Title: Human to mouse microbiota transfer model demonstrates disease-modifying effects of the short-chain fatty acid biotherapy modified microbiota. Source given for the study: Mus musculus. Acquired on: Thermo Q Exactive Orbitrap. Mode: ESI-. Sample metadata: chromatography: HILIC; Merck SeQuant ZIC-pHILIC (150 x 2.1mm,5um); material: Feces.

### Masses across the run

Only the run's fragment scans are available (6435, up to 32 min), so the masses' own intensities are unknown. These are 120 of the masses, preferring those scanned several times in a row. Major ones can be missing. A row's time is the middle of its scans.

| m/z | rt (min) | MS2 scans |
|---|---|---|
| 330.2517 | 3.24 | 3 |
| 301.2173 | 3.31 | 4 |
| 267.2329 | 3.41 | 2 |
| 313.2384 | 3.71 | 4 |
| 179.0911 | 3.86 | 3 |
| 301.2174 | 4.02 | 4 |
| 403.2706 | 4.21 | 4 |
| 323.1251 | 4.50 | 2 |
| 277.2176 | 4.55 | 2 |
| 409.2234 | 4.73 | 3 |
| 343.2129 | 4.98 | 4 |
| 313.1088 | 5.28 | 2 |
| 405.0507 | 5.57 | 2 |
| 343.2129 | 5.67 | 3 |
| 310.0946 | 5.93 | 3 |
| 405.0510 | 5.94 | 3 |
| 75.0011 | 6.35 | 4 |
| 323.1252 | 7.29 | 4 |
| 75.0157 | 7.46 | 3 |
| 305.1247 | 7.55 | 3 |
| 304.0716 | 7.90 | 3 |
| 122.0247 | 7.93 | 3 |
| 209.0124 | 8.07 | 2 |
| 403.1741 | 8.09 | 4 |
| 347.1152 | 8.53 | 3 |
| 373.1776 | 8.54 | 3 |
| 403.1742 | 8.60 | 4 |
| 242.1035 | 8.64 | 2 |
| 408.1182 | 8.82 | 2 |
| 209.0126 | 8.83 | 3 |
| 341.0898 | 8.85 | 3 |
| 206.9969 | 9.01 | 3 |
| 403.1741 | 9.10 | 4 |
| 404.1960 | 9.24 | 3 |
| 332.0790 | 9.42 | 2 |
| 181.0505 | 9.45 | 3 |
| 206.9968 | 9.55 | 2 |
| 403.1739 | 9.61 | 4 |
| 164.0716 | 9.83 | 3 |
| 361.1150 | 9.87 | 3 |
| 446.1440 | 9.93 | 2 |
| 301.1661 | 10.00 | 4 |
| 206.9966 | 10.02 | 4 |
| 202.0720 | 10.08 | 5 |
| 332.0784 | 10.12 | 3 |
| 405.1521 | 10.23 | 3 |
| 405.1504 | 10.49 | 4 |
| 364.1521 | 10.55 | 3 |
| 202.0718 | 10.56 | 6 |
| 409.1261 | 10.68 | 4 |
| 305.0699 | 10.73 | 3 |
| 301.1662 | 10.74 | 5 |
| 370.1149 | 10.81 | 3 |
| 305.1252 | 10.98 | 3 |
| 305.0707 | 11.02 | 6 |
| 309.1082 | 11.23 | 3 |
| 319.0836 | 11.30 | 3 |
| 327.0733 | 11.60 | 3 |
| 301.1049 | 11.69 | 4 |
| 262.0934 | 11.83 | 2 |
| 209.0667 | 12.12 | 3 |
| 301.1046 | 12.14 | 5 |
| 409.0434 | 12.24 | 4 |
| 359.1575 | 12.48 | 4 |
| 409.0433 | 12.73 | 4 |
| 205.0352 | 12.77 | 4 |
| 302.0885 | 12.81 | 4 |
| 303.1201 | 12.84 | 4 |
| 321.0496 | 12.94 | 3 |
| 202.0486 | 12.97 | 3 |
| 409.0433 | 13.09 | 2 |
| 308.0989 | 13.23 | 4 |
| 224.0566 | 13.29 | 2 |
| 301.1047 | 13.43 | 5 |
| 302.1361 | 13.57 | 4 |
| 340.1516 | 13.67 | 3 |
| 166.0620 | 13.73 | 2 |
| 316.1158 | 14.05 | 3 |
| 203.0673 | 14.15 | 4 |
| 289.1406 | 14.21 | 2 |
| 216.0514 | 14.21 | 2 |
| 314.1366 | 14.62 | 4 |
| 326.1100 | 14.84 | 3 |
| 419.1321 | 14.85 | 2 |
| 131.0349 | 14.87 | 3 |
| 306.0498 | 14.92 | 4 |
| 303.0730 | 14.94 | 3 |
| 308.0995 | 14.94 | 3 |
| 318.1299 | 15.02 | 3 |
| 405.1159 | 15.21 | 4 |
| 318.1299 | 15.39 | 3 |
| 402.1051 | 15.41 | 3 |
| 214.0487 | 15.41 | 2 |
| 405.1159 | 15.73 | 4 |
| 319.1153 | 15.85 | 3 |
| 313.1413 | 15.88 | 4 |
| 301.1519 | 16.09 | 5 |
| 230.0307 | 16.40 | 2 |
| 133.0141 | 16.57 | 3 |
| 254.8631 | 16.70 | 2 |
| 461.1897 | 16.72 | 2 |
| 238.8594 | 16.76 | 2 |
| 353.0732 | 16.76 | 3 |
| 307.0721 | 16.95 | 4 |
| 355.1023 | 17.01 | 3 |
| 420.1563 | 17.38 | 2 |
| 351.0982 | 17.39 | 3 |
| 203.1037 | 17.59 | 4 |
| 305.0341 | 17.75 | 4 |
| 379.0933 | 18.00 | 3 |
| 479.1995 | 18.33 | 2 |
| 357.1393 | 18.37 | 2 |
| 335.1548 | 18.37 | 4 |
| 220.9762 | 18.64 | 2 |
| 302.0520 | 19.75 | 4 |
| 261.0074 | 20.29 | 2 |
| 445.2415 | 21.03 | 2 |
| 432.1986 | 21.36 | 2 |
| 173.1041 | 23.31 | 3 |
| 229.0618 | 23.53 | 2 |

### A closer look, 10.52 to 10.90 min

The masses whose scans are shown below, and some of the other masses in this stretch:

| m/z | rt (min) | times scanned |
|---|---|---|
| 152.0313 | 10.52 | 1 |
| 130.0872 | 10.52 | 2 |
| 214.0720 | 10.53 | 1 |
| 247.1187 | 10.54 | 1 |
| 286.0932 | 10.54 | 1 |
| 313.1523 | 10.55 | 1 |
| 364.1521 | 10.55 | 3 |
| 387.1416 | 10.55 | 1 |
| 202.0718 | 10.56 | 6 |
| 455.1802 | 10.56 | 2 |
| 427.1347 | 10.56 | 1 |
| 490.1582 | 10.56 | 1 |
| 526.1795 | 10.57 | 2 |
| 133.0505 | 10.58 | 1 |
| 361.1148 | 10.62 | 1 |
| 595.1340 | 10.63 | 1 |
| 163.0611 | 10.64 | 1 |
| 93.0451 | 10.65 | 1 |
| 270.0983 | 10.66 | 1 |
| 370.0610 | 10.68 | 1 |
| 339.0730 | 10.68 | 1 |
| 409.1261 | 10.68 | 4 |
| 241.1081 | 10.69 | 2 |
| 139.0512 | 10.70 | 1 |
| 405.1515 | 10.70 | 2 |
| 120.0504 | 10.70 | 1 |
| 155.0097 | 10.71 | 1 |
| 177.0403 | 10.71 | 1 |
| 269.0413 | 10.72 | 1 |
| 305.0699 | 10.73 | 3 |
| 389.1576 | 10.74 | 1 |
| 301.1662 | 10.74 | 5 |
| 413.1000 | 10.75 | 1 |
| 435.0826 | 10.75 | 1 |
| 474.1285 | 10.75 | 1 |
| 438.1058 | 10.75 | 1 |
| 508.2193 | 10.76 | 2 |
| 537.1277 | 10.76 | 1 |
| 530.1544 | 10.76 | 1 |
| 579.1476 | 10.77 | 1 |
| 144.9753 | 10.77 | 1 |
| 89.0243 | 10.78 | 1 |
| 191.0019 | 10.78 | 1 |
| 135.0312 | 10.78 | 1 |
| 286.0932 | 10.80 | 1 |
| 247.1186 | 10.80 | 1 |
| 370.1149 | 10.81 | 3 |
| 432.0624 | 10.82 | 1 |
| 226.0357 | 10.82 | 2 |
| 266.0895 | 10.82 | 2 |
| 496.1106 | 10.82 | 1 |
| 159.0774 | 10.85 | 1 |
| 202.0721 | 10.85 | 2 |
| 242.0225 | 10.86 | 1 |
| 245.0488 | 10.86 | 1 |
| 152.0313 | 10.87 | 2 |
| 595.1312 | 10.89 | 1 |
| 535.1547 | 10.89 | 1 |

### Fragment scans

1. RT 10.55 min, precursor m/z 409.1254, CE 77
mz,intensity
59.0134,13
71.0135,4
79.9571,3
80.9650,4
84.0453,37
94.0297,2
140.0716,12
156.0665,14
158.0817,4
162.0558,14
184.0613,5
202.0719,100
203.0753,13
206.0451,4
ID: Likely metal adduct ion. (p = 0.50)

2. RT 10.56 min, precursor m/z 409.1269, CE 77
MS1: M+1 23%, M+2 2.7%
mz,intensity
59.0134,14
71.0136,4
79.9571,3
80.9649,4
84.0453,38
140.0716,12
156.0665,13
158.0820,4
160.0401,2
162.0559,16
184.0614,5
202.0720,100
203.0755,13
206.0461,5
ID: Likely metal adduct ion. (p = 0.50)

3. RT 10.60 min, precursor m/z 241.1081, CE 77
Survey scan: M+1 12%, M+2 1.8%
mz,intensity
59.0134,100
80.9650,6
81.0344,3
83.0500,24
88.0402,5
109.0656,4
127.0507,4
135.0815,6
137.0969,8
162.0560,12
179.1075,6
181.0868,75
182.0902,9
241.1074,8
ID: Ion formula C12H17O5-; adduct and structure open. (p = 1.00).
Fragment ions:
- 59.0134 = C2H3O2-
- 83.0500 = C5H7O-
- 135.0815 = C9H11O-
- 137.0969 = C9H13O-
- 179.1075 = C11H15O2- loss of CH2O3
- 181.0868 = C10H13O3- loss of C2H4O2
- 241.1074 = C12H17O5- (precursor)

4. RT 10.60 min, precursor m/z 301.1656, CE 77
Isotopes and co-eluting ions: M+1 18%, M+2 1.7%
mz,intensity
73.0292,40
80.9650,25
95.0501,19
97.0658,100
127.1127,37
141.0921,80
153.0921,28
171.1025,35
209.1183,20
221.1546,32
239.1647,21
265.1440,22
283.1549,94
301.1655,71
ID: Ion C15H25O6-, likely [M-H]- of C15H26O6; structure open. (p = 0.99).
Fragment ions:
- 73.0292 = C3H5O2-
- 95.0501 = C6H7O-
- 97.0658 = C6H9O-
- 127.1127 = C8H15O-
- 141.0921 = C8H13O2-
- 153.0921 = C9H13O2-
- 171.1025 = C9H15O3-
- 209.1183 = C12H17O3- loss of C3H8O3
- 221.1546 = C14H21O2- loss of CH4O4
- 239.1647 = C14H23O3- loss of CH2O3
- 265.1440 = C15H21O4- loss of 2 H2O
- 283.1549 = C15H23O5- loss of H2O
- 301.1655 = C15H25O6- (precursor)

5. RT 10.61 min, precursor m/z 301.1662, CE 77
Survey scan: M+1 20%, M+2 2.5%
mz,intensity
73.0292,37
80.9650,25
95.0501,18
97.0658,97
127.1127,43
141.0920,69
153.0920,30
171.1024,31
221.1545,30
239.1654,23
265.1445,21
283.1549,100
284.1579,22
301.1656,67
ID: Ion C15H25O6-, likely [M-H]- of C15H26O6; structure open. (p = 0.99).
Fragment ions:
- 73.0292 = C3H5O2-
- 95.0501 = C6H7O-
- 97.0658 = C6H9O-
- 127.1127 = C8H15O-
- 141.0920 = C8H13O2-
- 153.0920 = C9H13O2-
- 171.1024 = C9H15O3-
- 221.1545 = C14H21O2- loss of CH4O4
- 239.1654 = C14H23O3- loss of CH2O3
- 265.1445 = C15H21O4- loss of 2 H2O
- 283.1549 = C15H23O5- loss of H2O
- 301.1656 = C15H25O6- (precursor)

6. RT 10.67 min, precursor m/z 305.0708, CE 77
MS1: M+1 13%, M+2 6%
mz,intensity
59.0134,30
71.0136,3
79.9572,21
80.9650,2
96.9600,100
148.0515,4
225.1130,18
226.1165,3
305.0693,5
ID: Ion C12H17O7S-, likely [M-H]- of C12H18O7S; structure open. (p = 0.98).
Fragment ions:
- 59.0134 = C2H3O2-
- 96.9600 = HO4S-
- 225.1130 = C12H17O4- loss of SO3
- 305.0693 = C12H17O7S- (precursor)

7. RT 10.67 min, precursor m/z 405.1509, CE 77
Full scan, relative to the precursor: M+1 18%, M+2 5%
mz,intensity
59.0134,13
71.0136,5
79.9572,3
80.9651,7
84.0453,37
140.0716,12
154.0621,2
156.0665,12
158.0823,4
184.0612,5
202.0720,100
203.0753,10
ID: Ion formula C16H25N2O10-; adduct and structure open. (p = 0.98).
Fragment ions:
- 59.0134 = C2H3O2-
- 71.0136 = C3H3O2-
- 84.0453 = C4H6NO-
- 140.0716 = C7H10NO2-
- 156.0665 = C7H10NO3-
- 184.0612 = C8H10NO4-
- 202.0720 = C8H12NO5-

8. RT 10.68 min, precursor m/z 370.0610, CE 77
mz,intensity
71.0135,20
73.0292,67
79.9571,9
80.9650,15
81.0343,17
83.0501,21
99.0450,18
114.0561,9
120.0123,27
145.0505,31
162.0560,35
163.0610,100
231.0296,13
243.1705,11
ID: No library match. Tentative formulas, best first: C15H16NO8S-, score 0.45. Small ions: 163.0610 C6H11O5-, 145.0505 C6H9O4-, 114.0561 C5H8NO2-, 99.0450 C5H7O2-, 83.0501 C5H7O-, 81.0343 C5H5O-, 73.0292 C3H5O2-, 71.0135 C3H3O2-. The spectrum may be mixed.

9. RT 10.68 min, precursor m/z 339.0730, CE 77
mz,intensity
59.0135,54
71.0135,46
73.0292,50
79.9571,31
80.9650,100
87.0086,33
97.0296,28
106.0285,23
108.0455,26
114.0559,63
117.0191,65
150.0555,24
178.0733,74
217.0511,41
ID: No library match. No confident formula. Small ions: 117.0191 C4H5O4-, 114.0559 C5H8NO2-, 108.0455 C6H6NO-, 97.0296 C5H5O2-, 87.0086 C3H3O3-, 73.0292 C3H5O2-, 71.0135 C3H3O2-, 59.0135 C2H3O2-. The spectrum may be mixed.

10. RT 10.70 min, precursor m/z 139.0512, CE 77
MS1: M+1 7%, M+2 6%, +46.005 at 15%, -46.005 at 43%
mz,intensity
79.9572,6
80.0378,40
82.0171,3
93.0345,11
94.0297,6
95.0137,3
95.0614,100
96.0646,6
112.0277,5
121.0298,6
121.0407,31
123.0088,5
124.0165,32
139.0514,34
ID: Ion formula C6H7N2O2-; adduct and structure open. (p = 1.00). Class: Azoles.
Fragment ions:
- 80.0378 = C4H4N2-•
- 94.0297 = C5H4NO- loss of CH3NO
- 95.0614 = C5H7N2- loss of CO2
- 121.0407 = C6H5N2O- loss of H2O
- 139.0514 = C6H7N2O2- (precursor)

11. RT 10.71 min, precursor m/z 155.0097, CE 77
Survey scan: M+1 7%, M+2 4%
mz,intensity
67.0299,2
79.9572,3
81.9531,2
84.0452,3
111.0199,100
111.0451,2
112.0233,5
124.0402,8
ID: Likely Orotic acid, O=C(O)c1cc(O)nc(O)n1 (C5H4N2O4, [M-H]-). (p = 0.81).
Fragment ions:
- 111.0199 = C4H3N2O2- loss of CO2
Possible structures for C5H4N2O4 [M-H]- (probability):
- Orotic acid, O=C(O)c1cc(O)nc(O)n1: 81%
- something else: 19%

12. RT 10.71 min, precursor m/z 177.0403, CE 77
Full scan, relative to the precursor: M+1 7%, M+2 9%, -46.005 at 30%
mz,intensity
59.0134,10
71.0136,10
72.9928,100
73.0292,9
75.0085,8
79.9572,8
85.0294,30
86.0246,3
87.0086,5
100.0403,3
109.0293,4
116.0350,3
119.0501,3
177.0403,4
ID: Ion formula C6H9O6-; adduct and structure open. (p = 1.00).
Fragment ions:
- 59.0134 = C2H3O2-
- 71.0136 = C3H3O2-
- 72.9928 = C2HO3-
- 73.0292 = C3H5O2-
- 75.0085 = C2H3O3-
- 85.0294 = C4H5O2- loss of C2H4O4
- 87.0086 = C3H3O3- loss of C3H6O3
- 177.0403 = C6H9O6- (precursor)

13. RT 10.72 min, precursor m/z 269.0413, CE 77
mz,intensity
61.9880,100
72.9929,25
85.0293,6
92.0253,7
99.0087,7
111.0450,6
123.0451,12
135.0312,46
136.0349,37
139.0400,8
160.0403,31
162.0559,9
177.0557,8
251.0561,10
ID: Ion formula probably C10H9N2O7-. (p = 0.58) The spectrum may be mixed.
Fragment ions:
- 72.9929 = C2HO3-
- 85.0293 = C4H5O2-
- 99.0087 = C4H3O3-
- 111.0450 = C6H7O2-
- 123.0451 = C7H7O2-
- 139.0400 = C7H7O3-
- 160.0403 = C9H6NO2-
- 162.0559 = C9H8NO2-

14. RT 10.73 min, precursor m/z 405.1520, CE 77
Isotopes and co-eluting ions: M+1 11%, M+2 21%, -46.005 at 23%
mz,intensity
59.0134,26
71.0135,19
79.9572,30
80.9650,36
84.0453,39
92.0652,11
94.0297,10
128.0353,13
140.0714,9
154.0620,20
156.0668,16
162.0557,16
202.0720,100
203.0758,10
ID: Ion formula C16H25N2O10-; adduct and structure open. A better scan would help confirm this. (p = 0.96).
Fragment ions:
- 59.0134 = C2H3O2-
- 71.0135 = C3H3O2-
- 84.0453 = C4H6NO-
- 94.0297 = C5H4NO-
- 128.0353 = C5H6NO3-
- 140.0714 = C7H10NO2-
- 156.0668 = C7H10NO3-
- 162.0557 = C9H8NO2-
- 202.0720 = C8H12NO5-

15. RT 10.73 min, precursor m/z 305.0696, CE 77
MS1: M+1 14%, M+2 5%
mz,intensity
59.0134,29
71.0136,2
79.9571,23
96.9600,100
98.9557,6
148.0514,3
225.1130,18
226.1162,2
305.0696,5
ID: Ion C12H17O7S-, likely [M-H]- of C12H18O7S; structure open. (p = 0.98).
Fragment ions:
- 59.0134 = C2H3O2-
- 96.9600 = HO4S-
- 225.1130 = C12H17O4- loss of SO3
- 305.0696 = C12H17O7S- (precursor)

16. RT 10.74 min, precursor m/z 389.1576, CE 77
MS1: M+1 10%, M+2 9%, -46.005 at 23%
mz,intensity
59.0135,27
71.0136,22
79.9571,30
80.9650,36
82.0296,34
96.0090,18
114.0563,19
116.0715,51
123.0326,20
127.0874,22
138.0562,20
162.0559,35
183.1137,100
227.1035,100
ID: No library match. Tentative formulas, best first: C17H29N2O4S2-, score 0.75; C17H21N6O5-, score 0.17. Under C17H29N2O4S2-: peaks explained: 227.1035 C10H15N2O4-, 183.1137 C9H15N2O2-, 162.0559 C9H8NO2-, 138.0562 C7H8NO2-, 127.0874 C6H11N2O-, 116.0715 C5H10NO2-, 114.0563 C5H8NO2-, 96.0090 C4H2NO2-, 82.0296 C4H4NO-, 80.9650 HO3S-, 71.0136 C3H3O2-, 59.0135 C2H3O2-.

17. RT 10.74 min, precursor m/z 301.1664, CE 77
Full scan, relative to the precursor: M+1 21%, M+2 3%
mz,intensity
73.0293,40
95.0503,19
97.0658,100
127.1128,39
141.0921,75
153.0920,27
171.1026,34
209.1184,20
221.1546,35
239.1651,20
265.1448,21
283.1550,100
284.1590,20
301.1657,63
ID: Ion C15H25O6-, likely [M-H]- of C15H26O6; structure open. (p = 0.97).
Fragment ions:
- 73.0293 = C3H5O2-
- 95.0503 = C6H7O-
- 97.0658 = C6H9O-
- 127.1128 = C8H15O-
- 141.0921 = C8H13O2-
- 153.0920 = C9H13O2-
- 171.1026 = C9H15O3-
- 209.1184 = C12H17O3- loss of C3H8O3
- 221.1546 = C14H21O2- loss of CH4O4
- 239.1651 = C14H23O3- loss of CH2O3
- 265.1448 = C15H21O4- loss of 2 H2O
- 283.1550 = C15H23O5- loss of H2O
- 301.1657 = C15H25O6- (precursor)

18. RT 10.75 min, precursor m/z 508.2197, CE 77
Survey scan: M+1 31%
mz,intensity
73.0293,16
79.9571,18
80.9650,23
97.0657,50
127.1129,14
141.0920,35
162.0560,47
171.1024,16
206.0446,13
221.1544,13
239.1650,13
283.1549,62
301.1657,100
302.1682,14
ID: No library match. No confident formula. Small ions: 171.1024 C9H15O3-, 141.0920 C8H13O2-, 127.1129 C8H15O-, 97.0657 C6H9O-, 73.0293 C3H5O2-.

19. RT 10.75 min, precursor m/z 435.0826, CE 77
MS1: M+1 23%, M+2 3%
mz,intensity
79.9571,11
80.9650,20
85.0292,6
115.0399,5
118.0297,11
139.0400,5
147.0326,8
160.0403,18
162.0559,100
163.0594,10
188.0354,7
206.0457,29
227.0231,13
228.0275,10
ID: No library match. Tentative formulas, best first: C14H19N4O10S-, score 0.44. Small ions: 139.0400 C7H7O3-, 115.0399 C5H7O3-, 85.0292 C4H5O2-.

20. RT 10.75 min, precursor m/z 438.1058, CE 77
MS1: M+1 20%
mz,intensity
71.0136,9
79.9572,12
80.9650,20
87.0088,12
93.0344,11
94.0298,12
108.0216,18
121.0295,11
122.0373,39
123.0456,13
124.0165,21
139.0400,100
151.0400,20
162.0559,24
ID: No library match. Tentative formulas, best first: C16H24NO11S-, score 0.28. Small ions: 139.0400 C7H7O3-, 123.0456 C7H7O2-, 94.0298 C5H4NO-, 93.0344 C6H5O-, 87.0088 C3H3O3-, 71.0136 C3H3O2-.

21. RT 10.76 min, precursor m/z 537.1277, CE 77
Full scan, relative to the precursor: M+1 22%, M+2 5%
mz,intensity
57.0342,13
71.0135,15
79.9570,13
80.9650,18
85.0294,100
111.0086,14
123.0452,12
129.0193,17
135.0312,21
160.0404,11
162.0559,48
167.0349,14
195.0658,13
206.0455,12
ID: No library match. No confident formula. Small ions: 135.0312 C5H3N4O-, 129.0193 C5H5O4-, 123.0452 C7H7O2-, 111.0086 C5H3O3-, 85.0294 C4H5O2-, 71.0135 C3H3O2-, 57.0342 C3H5O-.

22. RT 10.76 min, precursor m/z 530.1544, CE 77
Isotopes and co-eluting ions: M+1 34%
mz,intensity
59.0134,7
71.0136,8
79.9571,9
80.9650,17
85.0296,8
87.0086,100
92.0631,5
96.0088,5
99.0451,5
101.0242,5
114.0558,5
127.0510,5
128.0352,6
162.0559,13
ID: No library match. No confident formula. Small ions: 128.0352 C5H6NO3-, 127.0510 C5H7N2O2-, 101.0242 C4H5O3-, 99.0451 C5H7O2-, 87.0086 C3H3O3-, 85.0296 C4H5O2-, 71.0136 C3H3O2-, 59.0134 C2H3O2-.

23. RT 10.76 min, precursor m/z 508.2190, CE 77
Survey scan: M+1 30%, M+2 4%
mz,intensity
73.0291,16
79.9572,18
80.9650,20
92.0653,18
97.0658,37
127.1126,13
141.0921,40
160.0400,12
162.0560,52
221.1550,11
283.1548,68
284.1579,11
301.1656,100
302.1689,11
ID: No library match. No confident formula. Small ions: 141.0921 C8H13O2-, 127.1126 C8H15O-, 97.0658 C6H9O-, 73.0291 C3H5O2-.

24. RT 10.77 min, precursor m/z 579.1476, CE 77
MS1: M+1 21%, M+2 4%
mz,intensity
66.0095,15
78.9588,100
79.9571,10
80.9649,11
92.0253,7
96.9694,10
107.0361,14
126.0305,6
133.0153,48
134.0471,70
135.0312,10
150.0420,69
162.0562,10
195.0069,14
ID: Ion formula probably C20H24N10O9P-. (p = 0.60). Class: Purine nucleotides.
Fragment ions:
- 78.9588 = O3P-
- 92.0253 = C4H2N3-
- 96.9694 = H2O4P-
- 107.0361 = C4H3N4-
- 126.0305 = C4H4N3O2-
- 134.0471 = C5H4N5-
- 135.0312 = C5H3N4O-
- 150.0420 = C5H4N5O-
- 162.0562 = C9H8NO2-

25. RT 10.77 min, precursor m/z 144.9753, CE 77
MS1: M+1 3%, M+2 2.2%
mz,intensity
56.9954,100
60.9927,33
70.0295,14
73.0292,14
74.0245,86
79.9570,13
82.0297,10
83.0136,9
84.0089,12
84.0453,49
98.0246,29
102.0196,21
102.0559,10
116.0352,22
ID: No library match. No confident formula.

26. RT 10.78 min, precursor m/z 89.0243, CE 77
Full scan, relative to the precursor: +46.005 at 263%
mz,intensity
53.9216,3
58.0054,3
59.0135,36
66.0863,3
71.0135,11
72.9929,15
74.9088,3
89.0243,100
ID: Ion formula C3H5O3-; adduct and structure open. (p = 1.00).
Fragment ions:
- 59.0135 = C2H3O2- loss of CH2O
- 71.0135 = C3H3O2- loss of H2O
- 72.9929 = C2HO3- loss of CH4
- 89.0243 = C3H5O3- (precursor)

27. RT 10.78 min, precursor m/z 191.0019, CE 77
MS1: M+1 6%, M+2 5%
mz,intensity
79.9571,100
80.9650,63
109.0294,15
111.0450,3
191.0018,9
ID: Likely inorganic or metal-containing ion. (p = 0.80)

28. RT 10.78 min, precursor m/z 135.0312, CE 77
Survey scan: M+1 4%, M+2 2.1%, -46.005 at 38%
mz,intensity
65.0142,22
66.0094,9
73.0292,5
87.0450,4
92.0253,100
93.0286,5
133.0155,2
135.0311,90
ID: Ion formula C5H3N4O-; adduct and structure open. (p = 1.00). Class: Imidazopyrimidines.
Fragment ions:
- 65.0142 = C3HN2- loss of C2H2N2O
- 92.0253 = C4H2N3- loss of HNCO
- 135.0311 = C5H3N4O- (precursor)

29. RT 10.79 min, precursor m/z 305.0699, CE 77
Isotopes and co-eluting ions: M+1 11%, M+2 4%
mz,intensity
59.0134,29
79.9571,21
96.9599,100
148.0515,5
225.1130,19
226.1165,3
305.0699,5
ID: Ion C12H17O7S-, likely [M-H]- of C12H18O7S; structure open. (p = 0.99).
Fragment ions:
- 59.0134 = C2H3O2-
- 96.9599 = HO4S-
- 225.1130 = C12H17O4- loss of SO3
- 305.0699 = C12H17O7S- (precursor)

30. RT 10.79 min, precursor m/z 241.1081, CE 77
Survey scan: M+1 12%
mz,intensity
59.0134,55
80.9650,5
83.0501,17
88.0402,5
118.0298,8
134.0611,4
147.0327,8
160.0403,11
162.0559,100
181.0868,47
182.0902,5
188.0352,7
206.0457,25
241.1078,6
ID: Ion formula C12H17O5-; adduct and structure open. Much of the strong signal is not assigned to this ion.

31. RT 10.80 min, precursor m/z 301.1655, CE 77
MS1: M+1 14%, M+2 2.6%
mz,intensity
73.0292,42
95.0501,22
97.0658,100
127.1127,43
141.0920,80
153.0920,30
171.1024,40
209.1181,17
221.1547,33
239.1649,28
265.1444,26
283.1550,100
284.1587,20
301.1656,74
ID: Ion formula C15H25O6-; adduct and structure open. (p = 1.00).
Fragment ions:
- 73.0292 = C3H5O2-
- 95.0501 = C6H7O-
- 97.0658 = C6H9O-
- 127.1127 = C8H15O-
- 141.0920 = C8H13O2-
- 153.0920 = C9H13O2-
- 171.1024 = C9H15O3-
- 209.1181 = C12H17O3- loss of C3H8O3
- 221.1547 = C14H21O2- loss of CH4O4
- 239.1649 = C14H23O3- loss of CH2O3
- 265.1444 = C15H21O4- loss of 2 H2O
- 283.1550 = C15H23O5- loss of H2O
- 301.1656 = C15H25O6- (precursor)

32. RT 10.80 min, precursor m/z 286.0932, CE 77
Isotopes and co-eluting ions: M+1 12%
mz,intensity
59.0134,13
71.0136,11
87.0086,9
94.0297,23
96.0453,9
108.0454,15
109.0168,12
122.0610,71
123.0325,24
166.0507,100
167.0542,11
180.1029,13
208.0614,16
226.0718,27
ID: Ion formula C12H16NO7-; adduct and structure open. (p = 0.99).
Fragment ions:
- 59.0134 = C2H3O2-
- 71.0136 = C3H3O2-
- 87.0086 = C3H3O3-
- 94.0297 = C5H4NO-
- 96.0453 = C5H6NO-
- 108.0454 = C6H6NO-
- 109.0168 = C5H3NO2-•
- 122.0610 = C7H8NO-
- 123.0325 = C6H5NO2-•
- 166.0507 = C8H8NO3-
- 180.1029 = C10H14NO2-
- 208.0614 = C10H10NO4- loss of C2H6O3
- 226.0718 = C10H12NO5- loss of C2H4O2

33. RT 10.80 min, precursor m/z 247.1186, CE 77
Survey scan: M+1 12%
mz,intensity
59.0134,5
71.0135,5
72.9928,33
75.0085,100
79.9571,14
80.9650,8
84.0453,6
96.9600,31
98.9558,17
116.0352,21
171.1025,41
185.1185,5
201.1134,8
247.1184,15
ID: Ion formula C11H19O6-; adduct and structure open. (p = 1.00).
Fragment ions:
- 59.0134 = C2H3O2-
- 71.0135 = C3H3O2-
- 72.9928 = C2HO3-
- 75.0085 = C2H3O3-
- 171.1025 = C9H15O3- loss of C2H4O3
- 185.1185 = C10H17O3- loss of CH2O3
- 201.1134 = C10H17O4- loss of CH2O2
- 247.1184 = C11H19O6- (precursor)

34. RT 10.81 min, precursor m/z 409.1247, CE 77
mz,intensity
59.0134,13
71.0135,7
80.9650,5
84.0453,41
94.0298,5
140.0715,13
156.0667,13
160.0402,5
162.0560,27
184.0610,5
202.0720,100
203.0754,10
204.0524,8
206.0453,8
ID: Likely metal adduct ion. (p = 0.50)

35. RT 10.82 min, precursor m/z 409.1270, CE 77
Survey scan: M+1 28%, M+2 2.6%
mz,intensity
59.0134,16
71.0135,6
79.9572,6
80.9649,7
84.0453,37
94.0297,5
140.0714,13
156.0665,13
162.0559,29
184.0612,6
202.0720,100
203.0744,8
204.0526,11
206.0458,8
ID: Likely metal adduct ion. (p = 0.50)

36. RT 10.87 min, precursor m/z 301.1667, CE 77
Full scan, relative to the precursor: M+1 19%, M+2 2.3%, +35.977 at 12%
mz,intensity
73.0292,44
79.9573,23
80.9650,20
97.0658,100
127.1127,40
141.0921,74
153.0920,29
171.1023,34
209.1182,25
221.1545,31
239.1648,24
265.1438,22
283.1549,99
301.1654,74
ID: Ion C15H25O6-, likely [M-H]- of C15H26O6; structure open. (p = 0.98).
Fragment ions:
- 73.0292 = C3H5O2-
- 97.0658 = C6H9O-
- 127.1127 = C8H15O-
- 141.0921 = C8H13O2-
- 153.0920 = C9H13O2-
- 171.1023 = C9H15O3-
- 209.1182 = C12H17O3- loss of C3H8O3
- 221.1545 = C14H21O2- loss of CH4O4
- 239.1648 = C14H23O3- loss of CH2O3
- 265.1438 = C15H21O4- loss of 2 H2O
- 283.1549 = C15H23O5- loss of H2O
- 301.1654 = C15H25O6- (precursor)

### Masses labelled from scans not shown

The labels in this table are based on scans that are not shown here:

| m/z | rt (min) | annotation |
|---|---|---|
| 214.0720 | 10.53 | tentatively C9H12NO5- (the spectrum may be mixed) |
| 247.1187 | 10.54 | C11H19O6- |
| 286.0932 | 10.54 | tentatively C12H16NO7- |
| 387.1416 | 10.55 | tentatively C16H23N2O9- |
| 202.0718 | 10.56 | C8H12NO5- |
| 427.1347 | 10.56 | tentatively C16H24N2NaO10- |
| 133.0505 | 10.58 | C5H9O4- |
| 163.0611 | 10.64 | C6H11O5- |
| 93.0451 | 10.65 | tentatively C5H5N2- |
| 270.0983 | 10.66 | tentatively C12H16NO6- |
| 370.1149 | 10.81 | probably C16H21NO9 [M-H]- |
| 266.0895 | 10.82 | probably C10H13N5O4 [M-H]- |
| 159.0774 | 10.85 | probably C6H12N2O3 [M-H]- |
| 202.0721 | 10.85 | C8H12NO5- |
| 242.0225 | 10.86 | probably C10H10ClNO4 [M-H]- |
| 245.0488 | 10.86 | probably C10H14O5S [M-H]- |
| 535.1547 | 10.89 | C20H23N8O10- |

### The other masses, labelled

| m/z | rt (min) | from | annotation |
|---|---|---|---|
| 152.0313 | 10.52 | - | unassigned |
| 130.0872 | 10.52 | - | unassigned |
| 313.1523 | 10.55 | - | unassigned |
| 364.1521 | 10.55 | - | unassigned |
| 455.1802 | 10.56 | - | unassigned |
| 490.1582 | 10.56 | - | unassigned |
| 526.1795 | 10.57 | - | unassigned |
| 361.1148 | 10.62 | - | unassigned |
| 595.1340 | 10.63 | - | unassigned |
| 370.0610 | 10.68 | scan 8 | unassigned |
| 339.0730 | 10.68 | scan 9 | unassigned |
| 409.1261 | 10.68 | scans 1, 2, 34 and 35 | probably a metal adduct ion |
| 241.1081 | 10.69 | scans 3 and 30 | C12H17O5- |
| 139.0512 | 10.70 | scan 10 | C6H7N2O2- |
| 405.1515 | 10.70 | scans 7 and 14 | C16H25N2O10- |
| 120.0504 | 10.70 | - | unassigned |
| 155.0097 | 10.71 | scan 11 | likely Orotic acid, C5H4N2O4 [M-H]- |
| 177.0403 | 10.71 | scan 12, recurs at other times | C6H9O6- (perhaps background, or a peak's tail) |
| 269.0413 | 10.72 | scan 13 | tentatively C10H9N2O7- (the spectrum may be mixed) |
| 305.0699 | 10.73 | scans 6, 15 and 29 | probably C12H18O7S [M-H]- |
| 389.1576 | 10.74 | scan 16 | unassigned |
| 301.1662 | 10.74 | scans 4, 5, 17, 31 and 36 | probably C15H26O6 [M-H]- |
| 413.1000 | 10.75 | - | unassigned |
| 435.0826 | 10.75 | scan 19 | unassigned |
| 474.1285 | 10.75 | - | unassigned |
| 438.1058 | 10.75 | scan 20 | unassigned |
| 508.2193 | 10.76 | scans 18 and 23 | unassigned |
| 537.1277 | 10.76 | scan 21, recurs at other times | unassigned (perhaps background, or a peak's tail) |
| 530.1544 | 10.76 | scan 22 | unassigned |
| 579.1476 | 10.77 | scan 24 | tentatively C20H24N10O9P- |
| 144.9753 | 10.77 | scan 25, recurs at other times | unassigned (perhaps background, or a peak's tail) |
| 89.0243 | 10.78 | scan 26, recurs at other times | C3H5O3- (perhaps background, or a peak's tail) |
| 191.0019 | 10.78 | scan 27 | probably an inorganic or metal-containing ion |
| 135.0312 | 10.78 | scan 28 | C5H3N4O- |
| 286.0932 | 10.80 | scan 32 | C12H16NO7- |
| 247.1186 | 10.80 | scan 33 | C11H19O6- |
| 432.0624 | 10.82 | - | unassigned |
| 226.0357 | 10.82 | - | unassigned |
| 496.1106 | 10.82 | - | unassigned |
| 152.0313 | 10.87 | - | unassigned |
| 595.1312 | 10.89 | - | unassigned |